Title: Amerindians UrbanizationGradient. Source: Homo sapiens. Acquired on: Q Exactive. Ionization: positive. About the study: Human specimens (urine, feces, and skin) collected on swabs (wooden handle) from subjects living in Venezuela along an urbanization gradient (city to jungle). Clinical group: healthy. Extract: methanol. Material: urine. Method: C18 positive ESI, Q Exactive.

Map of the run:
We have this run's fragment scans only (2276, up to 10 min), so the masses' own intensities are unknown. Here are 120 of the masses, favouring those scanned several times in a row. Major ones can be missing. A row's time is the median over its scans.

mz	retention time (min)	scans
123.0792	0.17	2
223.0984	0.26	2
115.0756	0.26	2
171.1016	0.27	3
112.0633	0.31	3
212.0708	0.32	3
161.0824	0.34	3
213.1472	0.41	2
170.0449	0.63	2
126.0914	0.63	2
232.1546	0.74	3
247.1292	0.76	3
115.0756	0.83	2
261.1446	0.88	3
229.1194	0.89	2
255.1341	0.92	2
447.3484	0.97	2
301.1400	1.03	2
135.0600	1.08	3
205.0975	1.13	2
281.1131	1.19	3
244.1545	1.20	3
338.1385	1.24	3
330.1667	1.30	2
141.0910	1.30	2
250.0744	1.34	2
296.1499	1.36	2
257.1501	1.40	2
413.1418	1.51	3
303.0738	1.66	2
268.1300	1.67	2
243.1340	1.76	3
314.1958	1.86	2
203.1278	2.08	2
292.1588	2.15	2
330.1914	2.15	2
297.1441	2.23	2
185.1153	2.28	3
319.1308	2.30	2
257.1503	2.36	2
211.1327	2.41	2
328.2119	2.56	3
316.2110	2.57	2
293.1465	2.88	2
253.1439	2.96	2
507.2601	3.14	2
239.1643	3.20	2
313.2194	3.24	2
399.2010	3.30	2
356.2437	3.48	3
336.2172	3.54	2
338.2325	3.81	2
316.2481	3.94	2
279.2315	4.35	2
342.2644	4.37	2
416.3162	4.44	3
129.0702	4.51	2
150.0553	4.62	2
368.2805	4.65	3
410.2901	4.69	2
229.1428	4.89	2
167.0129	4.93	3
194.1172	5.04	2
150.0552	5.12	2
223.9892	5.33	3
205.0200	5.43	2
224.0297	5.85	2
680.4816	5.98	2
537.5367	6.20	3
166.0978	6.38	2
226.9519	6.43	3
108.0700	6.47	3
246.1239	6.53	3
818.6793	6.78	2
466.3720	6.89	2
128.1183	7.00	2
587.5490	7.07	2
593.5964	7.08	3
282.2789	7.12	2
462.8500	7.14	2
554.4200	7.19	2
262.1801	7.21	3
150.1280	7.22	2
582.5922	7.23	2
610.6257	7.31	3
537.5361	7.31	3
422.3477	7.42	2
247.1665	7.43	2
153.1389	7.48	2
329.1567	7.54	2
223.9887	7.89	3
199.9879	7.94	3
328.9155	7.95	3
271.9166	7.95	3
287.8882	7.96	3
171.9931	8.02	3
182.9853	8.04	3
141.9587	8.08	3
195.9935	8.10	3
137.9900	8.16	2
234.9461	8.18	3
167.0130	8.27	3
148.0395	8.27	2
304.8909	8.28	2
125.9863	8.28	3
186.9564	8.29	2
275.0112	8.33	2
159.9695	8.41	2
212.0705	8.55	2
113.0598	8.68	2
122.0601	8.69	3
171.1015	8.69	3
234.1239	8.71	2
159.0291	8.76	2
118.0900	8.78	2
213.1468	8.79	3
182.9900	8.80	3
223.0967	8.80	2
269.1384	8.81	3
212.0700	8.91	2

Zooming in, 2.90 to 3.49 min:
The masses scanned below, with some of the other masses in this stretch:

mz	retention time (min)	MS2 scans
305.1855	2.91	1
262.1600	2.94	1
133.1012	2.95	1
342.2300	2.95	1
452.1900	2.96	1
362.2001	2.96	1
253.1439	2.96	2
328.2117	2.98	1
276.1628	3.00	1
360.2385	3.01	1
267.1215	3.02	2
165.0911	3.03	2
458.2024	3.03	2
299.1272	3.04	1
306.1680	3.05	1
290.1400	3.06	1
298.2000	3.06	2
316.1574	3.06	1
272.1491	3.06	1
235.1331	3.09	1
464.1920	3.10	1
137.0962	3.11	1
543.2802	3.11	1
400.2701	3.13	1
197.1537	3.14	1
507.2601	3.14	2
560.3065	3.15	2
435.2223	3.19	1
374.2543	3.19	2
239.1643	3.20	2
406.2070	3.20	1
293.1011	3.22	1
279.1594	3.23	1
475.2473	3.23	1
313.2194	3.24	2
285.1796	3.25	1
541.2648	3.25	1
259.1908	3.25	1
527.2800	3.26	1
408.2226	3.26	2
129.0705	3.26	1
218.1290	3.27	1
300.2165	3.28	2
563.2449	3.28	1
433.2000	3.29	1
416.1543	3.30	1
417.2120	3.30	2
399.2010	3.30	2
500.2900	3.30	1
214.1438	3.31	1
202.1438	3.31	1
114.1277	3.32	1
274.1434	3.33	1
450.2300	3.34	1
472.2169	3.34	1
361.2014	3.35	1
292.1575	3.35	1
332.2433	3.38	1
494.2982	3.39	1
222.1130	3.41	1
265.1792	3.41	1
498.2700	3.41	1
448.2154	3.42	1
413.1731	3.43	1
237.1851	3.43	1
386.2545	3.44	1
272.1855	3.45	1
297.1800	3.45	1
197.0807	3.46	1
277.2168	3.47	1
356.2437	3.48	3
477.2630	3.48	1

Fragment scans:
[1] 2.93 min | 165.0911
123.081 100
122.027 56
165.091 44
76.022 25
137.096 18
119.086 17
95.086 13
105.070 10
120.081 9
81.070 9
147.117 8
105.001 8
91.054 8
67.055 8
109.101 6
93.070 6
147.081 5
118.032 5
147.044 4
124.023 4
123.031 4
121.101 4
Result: Ion formula C10H13O2+; adduct and structure open. Possibly formed in the source. (p = 1.00).
Annotated peaks:
  165.091 precursor
  147.081 C10H11O+ (H2O lost)
  137.096 C9H13O+ (CO lost)
  123.081 C8H11O+ (C2H2O lost)
  119.086 C9H11+ (CH2O2 lost)
  109.101 C8H13+ (C2O2 lost)
  105.070 C8H9+ (C2H4O2 lost)
  95.086 C7H11+ (C3H2O2 lost)
  93.070 C7H9+ (C3H4O2 lost)
  91.054 C7H7+ (C3H6O2 lost)
  81.070 C6H9+ (C4H4O2 lost)
  67.055 C5H7+ (C5H6O2 lost)

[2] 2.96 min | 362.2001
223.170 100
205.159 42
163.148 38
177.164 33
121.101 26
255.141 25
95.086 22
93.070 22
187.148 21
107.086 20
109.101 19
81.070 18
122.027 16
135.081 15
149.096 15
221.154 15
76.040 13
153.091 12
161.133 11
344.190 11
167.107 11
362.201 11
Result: C17H32NO5S+; most likely C17H31NO5S as [M+H]+. No structure assigned. (p = 0.90).
Annotated peaks:
  362.201 precursor
  344.190 C17H30NO4S+ (H2O lost)
  255.141 C14H23O2S+
  223.170 C14H23O2+
  221.154 C14H21O2+
  205.159 C14H21O+
  187.148 C14H19+
  177.164 C13H21+
  167.107 C10H15O2+
  163.148 C12H19+
  161.133 C12H17+
  153.091 C9H13O2+
  149.096 C10H13O+
  135.081 C9H11O+
  122.027 C3H8NO2S+
  121.101 C9H13+
  109.101 C8H13+
  107.086 C8H11+
  95.086 C7H11+
  93.070 C7H9+
  81.070 C6H9+
  76.040 C2H6NO2+

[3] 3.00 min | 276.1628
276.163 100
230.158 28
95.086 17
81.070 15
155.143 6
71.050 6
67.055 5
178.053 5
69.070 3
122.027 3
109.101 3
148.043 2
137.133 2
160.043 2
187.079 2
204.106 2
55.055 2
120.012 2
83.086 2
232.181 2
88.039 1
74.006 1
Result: Formula only (level 4): ion C13H26NO3S+; adduct uncertain.
Annotated peaks:
  276.163 precursor
  230.158 C12H24NOS+ (CH2O2 lost)
  204.106 C9H18NO2S+ (C4H8O lost)
  187.079 C9H15O2S+ (C4H11NO lost)
  178.053 C6H12NO3S+ (C7H14 lost)
  160.043 C6H10NO2S+
  155.143 C10H19O+
  148.043 C5H10NO2S+
  137.133 C10H17+
  122.027 C3H8NO2S+
  120.012 C3H6NO2S+
  109.101 C8H13+
  95.086 C7H11+
  88.039 C3H6NO2+
  83.086 C6H11+
  81.070 C6H9+
  74.006 C2H4NS+
  71.050 C4H7O+
  69.070 C5H9+
  67.055 C5H7+
  55.055 C4H7+

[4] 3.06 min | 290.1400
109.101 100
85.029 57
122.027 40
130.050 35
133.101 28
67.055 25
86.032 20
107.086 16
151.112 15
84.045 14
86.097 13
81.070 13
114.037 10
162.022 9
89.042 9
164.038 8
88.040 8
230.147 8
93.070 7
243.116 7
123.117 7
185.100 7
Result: By mass alone: 151.112 C10H15O+, 133.101 C10H13+, 130.050 C5H8NO3+, 123.117 C9H15+, 109.101 C8H13+, 107.086 C8H11+, 93.070 C7H9+, 88.040 C3H6NO2+, 86.097 C5H12N+, 85.029 C4H5O2+, 84.045 C4H6NO+, 81.070 C6H9+, 67.055 C5H7+.

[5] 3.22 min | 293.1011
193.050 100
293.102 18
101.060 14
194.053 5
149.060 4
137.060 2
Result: By mass alone: 101.060 C5H9O2+. Formula candidates: C15H17O6+, score 0.42.

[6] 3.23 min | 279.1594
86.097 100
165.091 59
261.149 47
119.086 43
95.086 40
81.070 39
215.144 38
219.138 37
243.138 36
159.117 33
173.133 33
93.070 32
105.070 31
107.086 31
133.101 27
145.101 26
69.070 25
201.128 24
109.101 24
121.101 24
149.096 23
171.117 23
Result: Neutral losses: H2O to 261.149, 2 H2O to 243.138, C2H4O2 to 219.138, CH2O2 + H2O to 215.144. By mass alone: 173.133 C13H17+, 171.117 C13H15+, 159.117 C12H15+, 149.096 C10H13O+, 145.101 C11H13+, 133.101 C10H13+, 121.101 C9H13+, 119.086 C9H11+, 109.101 C8H13+, 107.086 C8H11+, 105.070 C8H9+, 95.086 C7H11+, 93.070 C7H9+, 86.097 C5H12N+, 81.070 C6H9+, 69.070 C5H9+.

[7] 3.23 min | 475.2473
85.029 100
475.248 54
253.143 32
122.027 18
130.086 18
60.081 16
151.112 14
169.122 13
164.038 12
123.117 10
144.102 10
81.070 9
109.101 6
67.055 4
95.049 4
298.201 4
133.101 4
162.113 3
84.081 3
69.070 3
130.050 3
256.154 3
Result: C22H39N2O7S+; most likely C22H38N2O7S as [M+H]+. No structure assigned. (p = 0.79).
Annotated peaks:
  475.248 precursor
  298.201 C16H28NO4+
  253.143 C14H21O4+
  169.122 C10H17O2+
  164.038 C5H10NO3S+
  151.112 C10H15O+
  144.102 C7H14NO2+
  130.086 C6H12NO2+
  123.117 C9H15+
  122.027 C3H8NO2S+
  109.101 C8H13+
  95.049 C6H7O+
  85.029 C4H5O2+
  81.070 C6H9+
  67.055 C5H7+
  60.081 C3H10N+
Chance of each structure for C22H38N2O7S [M+H]+:
  CCCCCC=CC(CC(=O)OC(CC(=O)[O-])C[N+](C)(C)C)SCC(NC(C)=O)C(=O)O (in silico): 0.15
  none of these: 0.85

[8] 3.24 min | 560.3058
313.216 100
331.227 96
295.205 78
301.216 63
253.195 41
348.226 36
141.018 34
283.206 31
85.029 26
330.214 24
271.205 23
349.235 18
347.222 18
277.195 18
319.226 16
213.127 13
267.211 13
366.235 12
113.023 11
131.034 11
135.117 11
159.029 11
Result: C27H46NO11+; most likely C27H42O11 as [M+NH4]+. No structure assigned. (p = 0.90). Likely class: Steroids and steroid derivatives.
Annotated peaks:
  347.222 C21H31O4+
  331.227 C21H31O3+
  319.226 C20H31O3+
  301.216 C20H29O2+
  295.205 C21H27O+
  283.206 C20H27O+
  277.195 C21H25+
  271.205 C19H27O+
  267.211 C20H27+
  253.195 C19H25+
  213.127 C15H17O+
  159.029 C6H7O5+
  141.018 C6H5O4+
  135.117 C10H15+
  131.034 C5H7O4+
  113.023 C5H5O3+
  85.029 C4H5O2+
Chance of each structure for C27H42O11 [M+NH4]+:
  CC12CCC(OC3OC(C(=O)O)C(O)C(O)C3O)CC1CCC1C2C(O)CC2(C)C1CCC2(O)C(=O)CO: 0.12
  Cortolone-3-glucuronide, CC12CC(OC3OC(C(=O)O)C(O)C(O)C3O)CCC1CCC1C2C(=O)CC2(C)C1CCC2(O)C(O)CO: 0.09
  none of these: 0.79

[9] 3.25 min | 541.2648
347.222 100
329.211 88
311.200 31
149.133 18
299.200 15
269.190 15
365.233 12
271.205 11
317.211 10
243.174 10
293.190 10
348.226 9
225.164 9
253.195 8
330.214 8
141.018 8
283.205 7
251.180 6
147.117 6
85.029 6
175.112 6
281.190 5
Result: [M+H]+ of C27H40O11; a weak lead is CC12CCC(OC3OC(C(=O)O)C(O)C(O)C3O)CC1CCC1C2C(=O)CC2(C)C1CCC2(O)C(=O)CO or something close to it. (p = 0.52). Likely class: Steroids and steroid derivatives.
Annotated peaks:
  365.233 C21H33O5+
  347.222 C21H31O4+
  329.211 C21H29O3+
  317.211 C20H29O3+
  311.200 C21H27O2+
  299.200 C20H27O2+
  293.190 C21H25O+
  283.205 C20H27O+
  281.190 C20H25O+
  271.205 C19H27O+
  269.190 C19H25O+
  253.195 C19H25+
  251.180 C19H23+
  243.174 C17H23O+
  225.164 C17H21+
  175.112 C12H15O+
  149.133 C11H17+
  147.117 C11H15+
  141.018 C6H5O4+
  85.029 C4H5O2+
Chance of each structure for C27H40O11 [M+H]+:
  CC12CCC(OC3OC(C(=O)O)C(O)C(O)C3O)CC1CCC1C2C(=O)CC2(C)C1CCC2(O)C(=O)CO: 0.33
  CC12CCC(O)CC1CCC1C2C(=O)CC2(C)C1CCC2(O)C(=O)COC1OC(C(=O)O)C(O)C(O)C1O: 0.23
  none of these: 0.44

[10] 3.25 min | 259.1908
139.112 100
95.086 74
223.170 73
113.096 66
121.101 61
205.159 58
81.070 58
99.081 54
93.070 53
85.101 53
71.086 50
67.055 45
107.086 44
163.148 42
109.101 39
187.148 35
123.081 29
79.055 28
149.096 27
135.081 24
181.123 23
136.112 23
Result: Tentatively the lipid FA 14:1;O2 (C14H26O4, [M+H]+). (p = 0.51).
Annotated peaks:
  223.170 C14H23O2+ (2 H2O lost)
  205.159 C14H21O+ (3 H2O lost)
  187.148 C14H19+
  181.123 C11H17O2+
  163.148 C12H19+
  139.112 C9H15O+
  135.081 C9H11O+
  123.081 C8H11O+
  121.101 C9H13+
  113.096 C7H13O+
  109.101 C8H13+
  107.086 C8H11+
  99.081 C6H11O+
  95.086 C7H11+
  93.070 C7H9+
  85.101 C6H13+
  81.070 C6H9+
  79.055 C6H7+
  71.086 C5H11+
  67.055 C5H7+

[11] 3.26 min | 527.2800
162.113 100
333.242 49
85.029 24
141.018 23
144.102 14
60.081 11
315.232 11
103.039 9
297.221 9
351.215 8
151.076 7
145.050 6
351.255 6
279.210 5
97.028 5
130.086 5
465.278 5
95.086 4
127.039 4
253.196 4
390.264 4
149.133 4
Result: By mass alone: 162.113 C7H16NO3+, 144.102 C7H14NO2+, 103.039 C4H7O3+, 97.028 C5H5O2+, 85.029 C4H5O2+, 60.081 C3H10N+. Formula candidates: C26H43N2O7S+, score 0.13.

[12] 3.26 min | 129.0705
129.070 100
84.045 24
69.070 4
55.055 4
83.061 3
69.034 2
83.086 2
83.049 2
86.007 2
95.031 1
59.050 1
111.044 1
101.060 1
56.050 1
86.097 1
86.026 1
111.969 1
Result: Ion formula probably C10H9+.

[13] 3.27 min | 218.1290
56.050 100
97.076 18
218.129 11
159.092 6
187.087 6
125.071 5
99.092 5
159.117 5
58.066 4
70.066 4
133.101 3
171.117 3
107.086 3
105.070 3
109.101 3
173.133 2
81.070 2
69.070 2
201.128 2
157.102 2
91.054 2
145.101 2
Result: [M+H]+ of C12H15N3O, probably Noramidopyrine, CNc1c(C)n(C)n(-c2ccccc2)c1=O. (p = 0.76). Likely class: Azoles.
Annotated peaks:
  218.129 precursor
  187.087 C11H11N2O+ (CH5N lost)
  159.092 C10H11N2+ (C2H5NO lost)
  125.071 C6H9N2O+ (C6H7N lost)
  99.092 C5H11N2+
  97.076 C5H9N2+
  58.066 C3H8N+
  56.050 C3H6N+
Chance of each structure for C12H15N3O [M+H]+:
  Noramidopyrine, CNc1c(C)n(C)n(-c2ccccc2)c1=O: 0.76
  none of these: 0.24

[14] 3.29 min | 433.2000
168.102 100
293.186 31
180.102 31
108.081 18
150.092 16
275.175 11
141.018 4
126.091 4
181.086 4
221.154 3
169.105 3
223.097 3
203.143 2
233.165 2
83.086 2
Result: By mass alone: 150.092 C9H12NO+, 108.081 C7H10N+. Formula candidates: C19H33N2O7S+, score 0.34.

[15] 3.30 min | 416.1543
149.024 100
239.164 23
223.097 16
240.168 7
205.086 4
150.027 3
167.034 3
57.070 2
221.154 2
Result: [M+NH4]+ of C18H22O10; a weak lead is CCCCOC(=O)c1ccccc1C(=O)OC1OC(C(=O)O)C(O)C(O)C1O or something close to it. (p = 0.68). Likely class: Organooxygen compounds.
Annotated peaks:
  239.164 C14H23O3+
  223.097 C12H15O4+
  149.024 C8H5O3+

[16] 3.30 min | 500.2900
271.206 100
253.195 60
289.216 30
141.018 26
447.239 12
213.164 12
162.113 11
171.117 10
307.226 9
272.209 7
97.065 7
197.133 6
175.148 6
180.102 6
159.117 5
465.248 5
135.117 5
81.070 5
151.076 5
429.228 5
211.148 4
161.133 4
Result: By mass alone: 171.117 C13H15+, 162.113 C7H16NO3+, 159.117 C12H15+, 97.065 C6H9O+.

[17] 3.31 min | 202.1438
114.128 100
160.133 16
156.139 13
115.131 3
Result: [M+H]+ of C10H19NO3, probably N-Acetylaminooctanoic acid, CCCCCCC(NC(C)=O)C(=O)O. (p = 0.73). Likely class: Carboxylic acids and derivatives.
Annotated peaks:
  160.133 C8H18NO2+ (C2H2O lost)
  156.139 C9H18NO+ (CH2O2 lost)
  114.128 C7H16N+ (C3H4O3 lost)
Chance of each structure for C10H19NO3 [M+H]+:
  N-Acetylaminooctanoic acid, CCCCCCC(NC(C)=O)C(=O)O: 0.73
  none of these: 0.27

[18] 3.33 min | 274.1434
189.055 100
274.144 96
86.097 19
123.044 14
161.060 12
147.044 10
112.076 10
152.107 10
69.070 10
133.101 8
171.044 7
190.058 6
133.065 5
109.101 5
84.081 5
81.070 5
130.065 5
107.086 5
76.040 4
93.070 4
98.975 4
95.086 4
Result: Tentatively O=C(C=CC=Cc1ccc(O)c(O)c1)N1CCCCC1 (C16H19NO3, [M+H]+). (p = 0.63).
Annotated peaks:
  274.144 precursor
  189.055 C11H9O3+ (C5H11N lost)
  171.044 C11H7O2+
  161.060 C10H9O2+
  152.107 C9H14NO+
  147.044 C9H7O2+
  133.101 C10H13+
  133.065 C9H9O+
  130.065 C9H8N+
  123.044 C7H7O2+
  112.076 C6H10NO+
  109.101 C8H13+
  107.086 C8H11+
  95.086 C7H11+
  93.070 C7H9+
  86.097 C5H12N+
  84.081 C5H10N+
  81.070 C6H9+
  76.040 C2H6NO2+
  69.070 C5H9+
Chance of each structure for C16H19NO3 [M+H]+:
  O=C(C=CC=Cc1ccc(O)c(O)c1)N1CCCCC1: 0.63
  none of these: 0.37

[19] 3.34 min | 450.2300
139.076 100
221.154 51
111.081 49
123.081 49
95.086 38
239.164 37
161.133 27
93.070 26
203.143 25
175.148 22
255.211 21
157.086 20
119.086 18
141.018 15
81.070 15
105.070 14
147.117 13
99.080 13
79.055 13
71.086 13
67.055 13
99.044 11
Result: By mass alone: 161.133 C12H17+, 157.086 C8H13O3+, 147.117 C11H15+, 123.081 C8H11O+, 119.086 C9H11+, 111.081 C7H11O+, 105.070 C8H9+, 99.044 C5H7O2+, 95.086 C7H11+, 93.070 C7H9+, 81.070 C6H9+, 79.055 C6H7+, 71.086 C5H11+, 67.055 C5H7+. Formula candidates: C24H36NO5S+, score 0.20; C27H32NO5+, score 0.09.

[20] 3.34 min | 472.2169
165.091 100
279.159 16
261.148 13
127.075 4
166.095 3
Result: [M+NH4]+ of C22H30O10; probably alpha-CEHC glucuronide, Cc1c(C)c2c(c(C)c1OC1OC(C(=O)O)C(O)C(O)C1O)CCC(C)(CCC(=O)O)O2 or a near isomer. (p = 0.86). Likely class: Organooxygen compounds.
Annotated peaks:
  279.159 C16H23O4+
  261.148 C16H21O3+
  165.091 C10H13O2+
Chance of each structure for C22H30O10 [M+NH4]+:
  alpha-CEHC glucuronide, Cc1c(C)c2c(c(C)c1OC1OC(C(=O)O)C(O)C(O)C1O)CCC(C)(CCC(=O)O)O2: 0.36
  none of these: 0.64

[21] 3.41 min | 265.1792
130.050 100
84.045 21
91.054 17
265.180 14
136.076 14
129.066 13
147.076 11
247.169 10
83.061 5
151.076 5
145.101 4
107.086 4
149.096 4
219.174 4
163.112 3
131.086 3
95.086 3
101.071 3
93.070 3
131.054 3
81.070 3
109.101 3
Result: Ion formula probably C16H25O3+. Some main peaks are unassigned, so the spectrum may be mixed.

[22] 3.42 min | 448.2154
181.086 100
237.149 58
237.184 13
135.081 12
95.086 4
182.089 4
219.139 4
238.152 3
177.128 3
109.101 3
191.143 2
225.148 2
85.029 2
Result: Ion formula probably C20H34NO10+. (p = 0.57).
Annotated peaks:
  237.184 C15H25O2+
  237.149 C14H21O3+
  181.086 C10H13O3+
  135.081 C9H11O+
  95.086 C7H11+

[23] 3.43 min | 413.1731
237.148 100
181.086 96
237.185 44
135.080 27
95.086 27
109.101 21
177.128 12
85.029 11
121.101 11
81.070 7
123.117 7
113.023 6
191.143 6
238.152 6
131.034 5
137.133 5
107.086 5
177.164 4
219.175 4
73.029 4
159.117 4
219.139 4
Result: Formula candidates: C20H30O7P+, score 0.65; C19H29N2O6S+, score 0.10. If right, neutral C20H29O7P, [M+H]+. If C20H30O7P+: fragment formulas: 237.185 C15H25O2+, 237.148 C14H21O3+, 219.175 C15H23O+, 219.139 C14H19O2+, 191.143 C13H19O+, 181.086 C10H13O3+, 177.164 C13H21+, 177.128 C12H17O+, 159.117 C12H15+, 137.133 C10H17+, 135.080 C9H11O+, 131.034 C5H7O4+, 123.117 C9H15+, 121.101 C9H13+, 113.023 C5H5O3+, 109.101 C8H13+, 107.086 C8H11+, 95.086 C7H11+, 85.029 C4H5O2+, 81.070 C6H9+, 73.029 C3H5O2+.

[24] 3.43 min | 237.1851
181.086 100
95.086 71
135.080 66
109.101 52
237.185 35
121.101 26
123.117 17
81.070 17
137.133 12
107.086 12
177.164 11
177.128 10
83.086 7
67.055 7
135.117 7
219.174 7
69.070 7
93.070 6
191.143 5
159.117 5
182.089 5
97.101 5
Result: C15H25O2+; most likely C15H24O2 as [M+H]+. No structure assigned. (p = 0.72).
Annotated peaks:
  237.185 precursor
  219.174 C15H23O+ (H2O lost)
  191.143 C13H19O+ (C2H6O lost)
  177.164 C13H21+ (C2H4O2 lost)
  177.128 C12H17O+ (C3H8O lost)
  159.117 C12H15+
  137.133 C10H17+
  135.117 C10H15+
  135.080 C9H11O+
  123.117 C9H15+
  121.101 C9H13+
  109.101 C8H13+
  107.086 C8H11+
  97.101 C7H13+
  95.086 C7H11+
  93.070 C7H9+
  83.086 C6H11+
  81.070 C6H9+
  69.070 C5H9+
  67.055 C5H7+
Chance of each structure for C15H24O2 [M+H]+:
  farnesoic acid, CC(C)=CCCC(C)=CCCC(C)=CC(=O)O: 0.08
  Sanghuanglin, C=C1CCCC(C)(C)C1CCC(C)=CC(=O)O: 0.05
  none of these: 0.87

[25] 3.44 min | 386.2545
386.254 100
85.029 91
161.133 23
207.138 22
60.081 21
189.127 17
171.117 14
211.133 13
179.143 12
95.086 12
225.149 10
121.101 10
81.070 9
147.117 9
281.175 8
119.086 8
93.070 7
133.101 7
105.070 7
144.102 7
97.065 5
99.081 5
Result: Level 3: CAR 13:2;O2 | C20H35NO6 | [M+H]+. Only the carbons, unsaturation and extra oxygens of the chain are known.
Annotated peaks:
  386.254 precursor
  281.175 C16H25O4+
  225.149 C13H21O3+
  211.133 C12H19O3+
  207.138 C13H19O2+
  189.127 C13H17O+
  179.143 C12H19O+
  171.117 C13H15+
  161.133 C12H17+
  147.117 C11H15+
  144.102 C7H14NO2+
  133.101 C10H13+
  121.101 C9H13+
  119.086 C9H11+
  105.070 C8H9+
  99.081 C6H11O+
  97.065 C6H9O+
  95.086 C7H11+
  93.070 C7H9+
  85.029 C4H5O2+
  81.070 C6H9+
  60.081 C3H10N+

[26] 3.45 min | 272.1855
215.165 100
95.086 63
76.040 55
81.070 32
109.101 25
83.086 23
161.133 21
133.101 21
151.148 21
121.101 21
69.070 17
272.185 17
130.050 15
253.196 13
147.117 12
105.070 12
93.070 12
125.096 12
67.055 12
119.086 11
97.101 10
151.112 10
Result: C14H26NO4+; most likely C14H25NO4 as [M+H]+. No structure assigned. (p = 0.93). Likely class: Carboxylic acids and derivatives.
Annotated peaks:
  272.185 precursor
  215.165 C12H23O3+ (C2H3NO lost)
  161.133 C12H17+
  151.148 C11H19+
  151.112 C10H15O+
  147.117 C11H15+
  133.101 C10H13+
  130.050 C5H8NO3+
  125.096 C8H13O+
  121.101 C9H13+
  119.086 C9H11+
  109.101 C8H13+
  105.070 C8H9+
  97.101 C7H13+
  95.086 C7H11+
  93.070 C7H9+
  83.086 C6H11+
  81.070 C6H9+
  76.040 C2H6NO2+
  69.070 C5H9+
  67.055 C5H7+

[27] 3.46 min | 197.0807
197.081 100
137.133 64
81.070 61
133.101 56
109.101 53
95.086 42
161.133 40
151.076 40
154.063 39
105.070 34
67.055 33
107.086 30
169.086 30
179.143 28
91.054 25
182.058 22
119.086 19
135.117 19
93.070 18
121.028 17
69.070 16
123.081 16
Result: C10H13O4+; most likely C10H12O4 as [M+H]+. No structure assigned. (p = 0.94).
Annotated peaks:
  197.081 precursor
  182.058 C9H10O4+•
  169.086 C9H13O3+ (CO lost)
  154.063 C8H10O3+•
  151.076 C9H11O2+ (CH2O2 lost)
  123.081 C8H11O+ (C2H2O3 lost)
  121.028 C7H5O2+ (C3H8O2 lost)
  119.086 C9H11+ (CH2O4 lost)
  109.101 C8H13+ (C2O4 lost)
  107.086 C8H11+ (C2H2O4 lost)
  105.070 C8H9+ (C2H4O4 lost)
  95.086 C7H11+
  93.070 C7H9+
  91.054 C7H7+
  81.070 C6H9+
  69.070 C5H9+
  67.055 C5H7+

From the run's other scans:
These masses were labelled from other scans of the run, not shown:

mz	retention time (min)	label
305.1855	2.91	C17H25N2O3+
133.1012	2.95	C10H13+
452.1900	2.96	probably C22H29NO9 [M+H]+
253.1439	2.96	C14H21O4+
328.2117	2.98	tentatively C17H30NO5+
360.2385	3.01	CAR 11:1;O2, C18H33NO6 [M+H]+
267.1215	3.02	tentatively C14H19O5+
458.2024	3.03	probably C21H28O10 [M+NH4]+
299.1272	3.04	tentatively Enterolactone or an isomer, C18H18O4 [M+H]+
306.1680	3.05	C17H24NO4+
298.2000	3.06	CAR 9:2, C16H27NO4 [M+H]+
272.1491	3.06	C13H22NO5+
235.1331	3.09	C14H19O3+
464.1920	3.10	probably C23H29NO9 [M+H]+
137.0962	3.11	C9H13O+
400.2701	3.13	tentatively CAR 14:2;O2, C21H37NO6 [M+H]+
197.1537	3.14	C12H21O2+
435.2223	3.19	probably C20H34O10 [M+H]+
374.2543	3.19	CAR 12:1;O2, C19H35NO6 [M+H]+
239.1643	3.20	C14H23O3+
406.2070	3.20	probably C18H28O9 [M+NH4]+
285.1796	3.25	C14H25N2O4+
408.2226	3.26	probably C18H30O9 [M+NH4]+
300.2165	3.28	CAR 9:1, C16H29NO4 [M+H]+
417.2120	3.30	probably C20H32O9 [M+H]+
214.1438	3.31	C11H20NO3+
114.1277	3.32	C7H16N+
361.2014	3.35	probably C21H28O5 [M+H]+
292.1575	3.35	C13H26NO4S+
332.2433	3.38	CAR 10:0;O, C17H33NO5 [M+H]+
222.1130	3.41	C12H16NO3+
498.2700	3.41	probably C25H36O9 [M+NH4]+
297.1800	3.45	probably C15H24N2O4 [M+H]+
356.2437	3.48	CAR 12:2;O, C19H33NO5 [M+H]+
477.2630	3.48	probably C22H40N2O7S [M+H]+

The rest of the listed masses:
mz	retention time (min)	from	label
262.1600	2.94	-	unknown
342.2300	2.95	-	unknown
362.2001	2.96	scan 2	probably C17H31NO5S [M+H]+
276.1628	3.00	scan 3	C13H26NO3S+
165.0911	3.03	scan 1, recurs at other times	C10H13O2+ (perhaps background, or a peak's tail)
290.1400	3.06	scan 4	unknown
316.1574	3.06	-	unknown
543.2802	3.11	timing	probably [M+H]+ of the molecule that gives 560.3065 (C27H42O11)
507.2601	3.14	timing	probably [M+H-2H2O]+ of the molecule that gives 560.3065 (C27H42O11)
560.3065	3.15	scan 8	probably C27H42O11 [M+NH4]+
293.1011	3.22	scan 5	unknown
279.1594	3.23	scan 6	unknown
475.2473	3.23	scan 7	probably C22H38N2O7S [M+H]+
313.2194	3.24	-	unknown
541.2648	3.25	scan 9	tentatively CC12CCC(OC3OC(C(=O)O)C(O)C(O)C3O)CC1CCC1C2C(=O)CC2(C)C1CCC2(O)C(=O)CO or an isomer, C27H40O11 [M+H]+
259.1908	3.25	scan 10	tentatively FA 14:1;O2, C14H26O4 [M+H]+
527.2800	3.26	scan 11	unknown
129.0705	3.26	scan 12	tentatively C10H9+
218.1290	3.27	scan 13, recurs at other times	likely Noramidopyrine, C12H15N3O [M+H]+ (perhaps background, or a peak's tail)
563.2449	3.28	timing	probably [M+Na]+ of the molecule that gives 541.2648 (C27H40O11)
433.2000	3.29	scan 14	unknown
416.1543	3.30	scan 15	tentatively CCCCOC(=O)c1ccccc1C(=O)OC1OC(C(=O)O)C(O)C(O)C1O or an isomer, C18H22O10 [M+NH4]+, usually a lab contaminant
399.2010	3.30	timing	probably [M+H-H2O]+ of the molecule that gives 417.2120 (C20H32O9)
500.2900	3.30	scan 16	unknown
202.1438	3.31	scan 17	likely N-Acetylaminooctanoic acid, C10H19NO3 [M+H]+
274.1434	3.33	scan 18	tentatively O=C(C=CC=Cc1ccc(O)c(O)c1)N1CCCCC1, C16H19NO3 [M+H]+
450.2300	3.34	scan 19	unknown
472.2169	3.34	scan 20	likely alpha-CEHC glucuronide or an isomer, C22H30O10 [M+NH4]+
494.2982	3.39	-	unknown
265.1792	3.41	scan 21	tentatively C16H25O3+ (the spectrum may be mixed)
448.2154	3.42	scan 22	tentatively C20H34NO10+
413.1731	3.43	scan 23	unknown
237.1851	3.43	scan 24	probably C15H24O2 [M+H]+
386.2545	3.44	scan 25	CAR 13:2;O2, C20H35NO6 [M+H]+
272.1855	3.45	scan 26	probably C14H25NO4 [M+H]+
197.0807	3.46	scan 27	probably C10H12O4 [M+H]+
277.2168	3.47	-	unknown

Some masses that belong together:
- At 3.15 min, 3 masses probably come from one molecule, C27H42O11: 560.3065 [M+NH4]+, 543.2802 [M+H]+ and 507.2601 [M+H-2H2O]+.
- At 3.25 min, 2 masses probably come from one molecule, tentatively CC12CCC(OC3OC(C(=O)O)C(O)C(O)C3O)CC1CCC1C2C(=O)CC2(C)C1CCC2(O)C(=O)CO or an isomer (C27H40O11): 541.2648 [M+H]+ and 563.2449 [M+Na]+.
- At 3.30 min, 2 masses probably come from one molecule, C20H32O9: 417.2120 [M+H]+ and 399.2010 [M+H-H2O]+.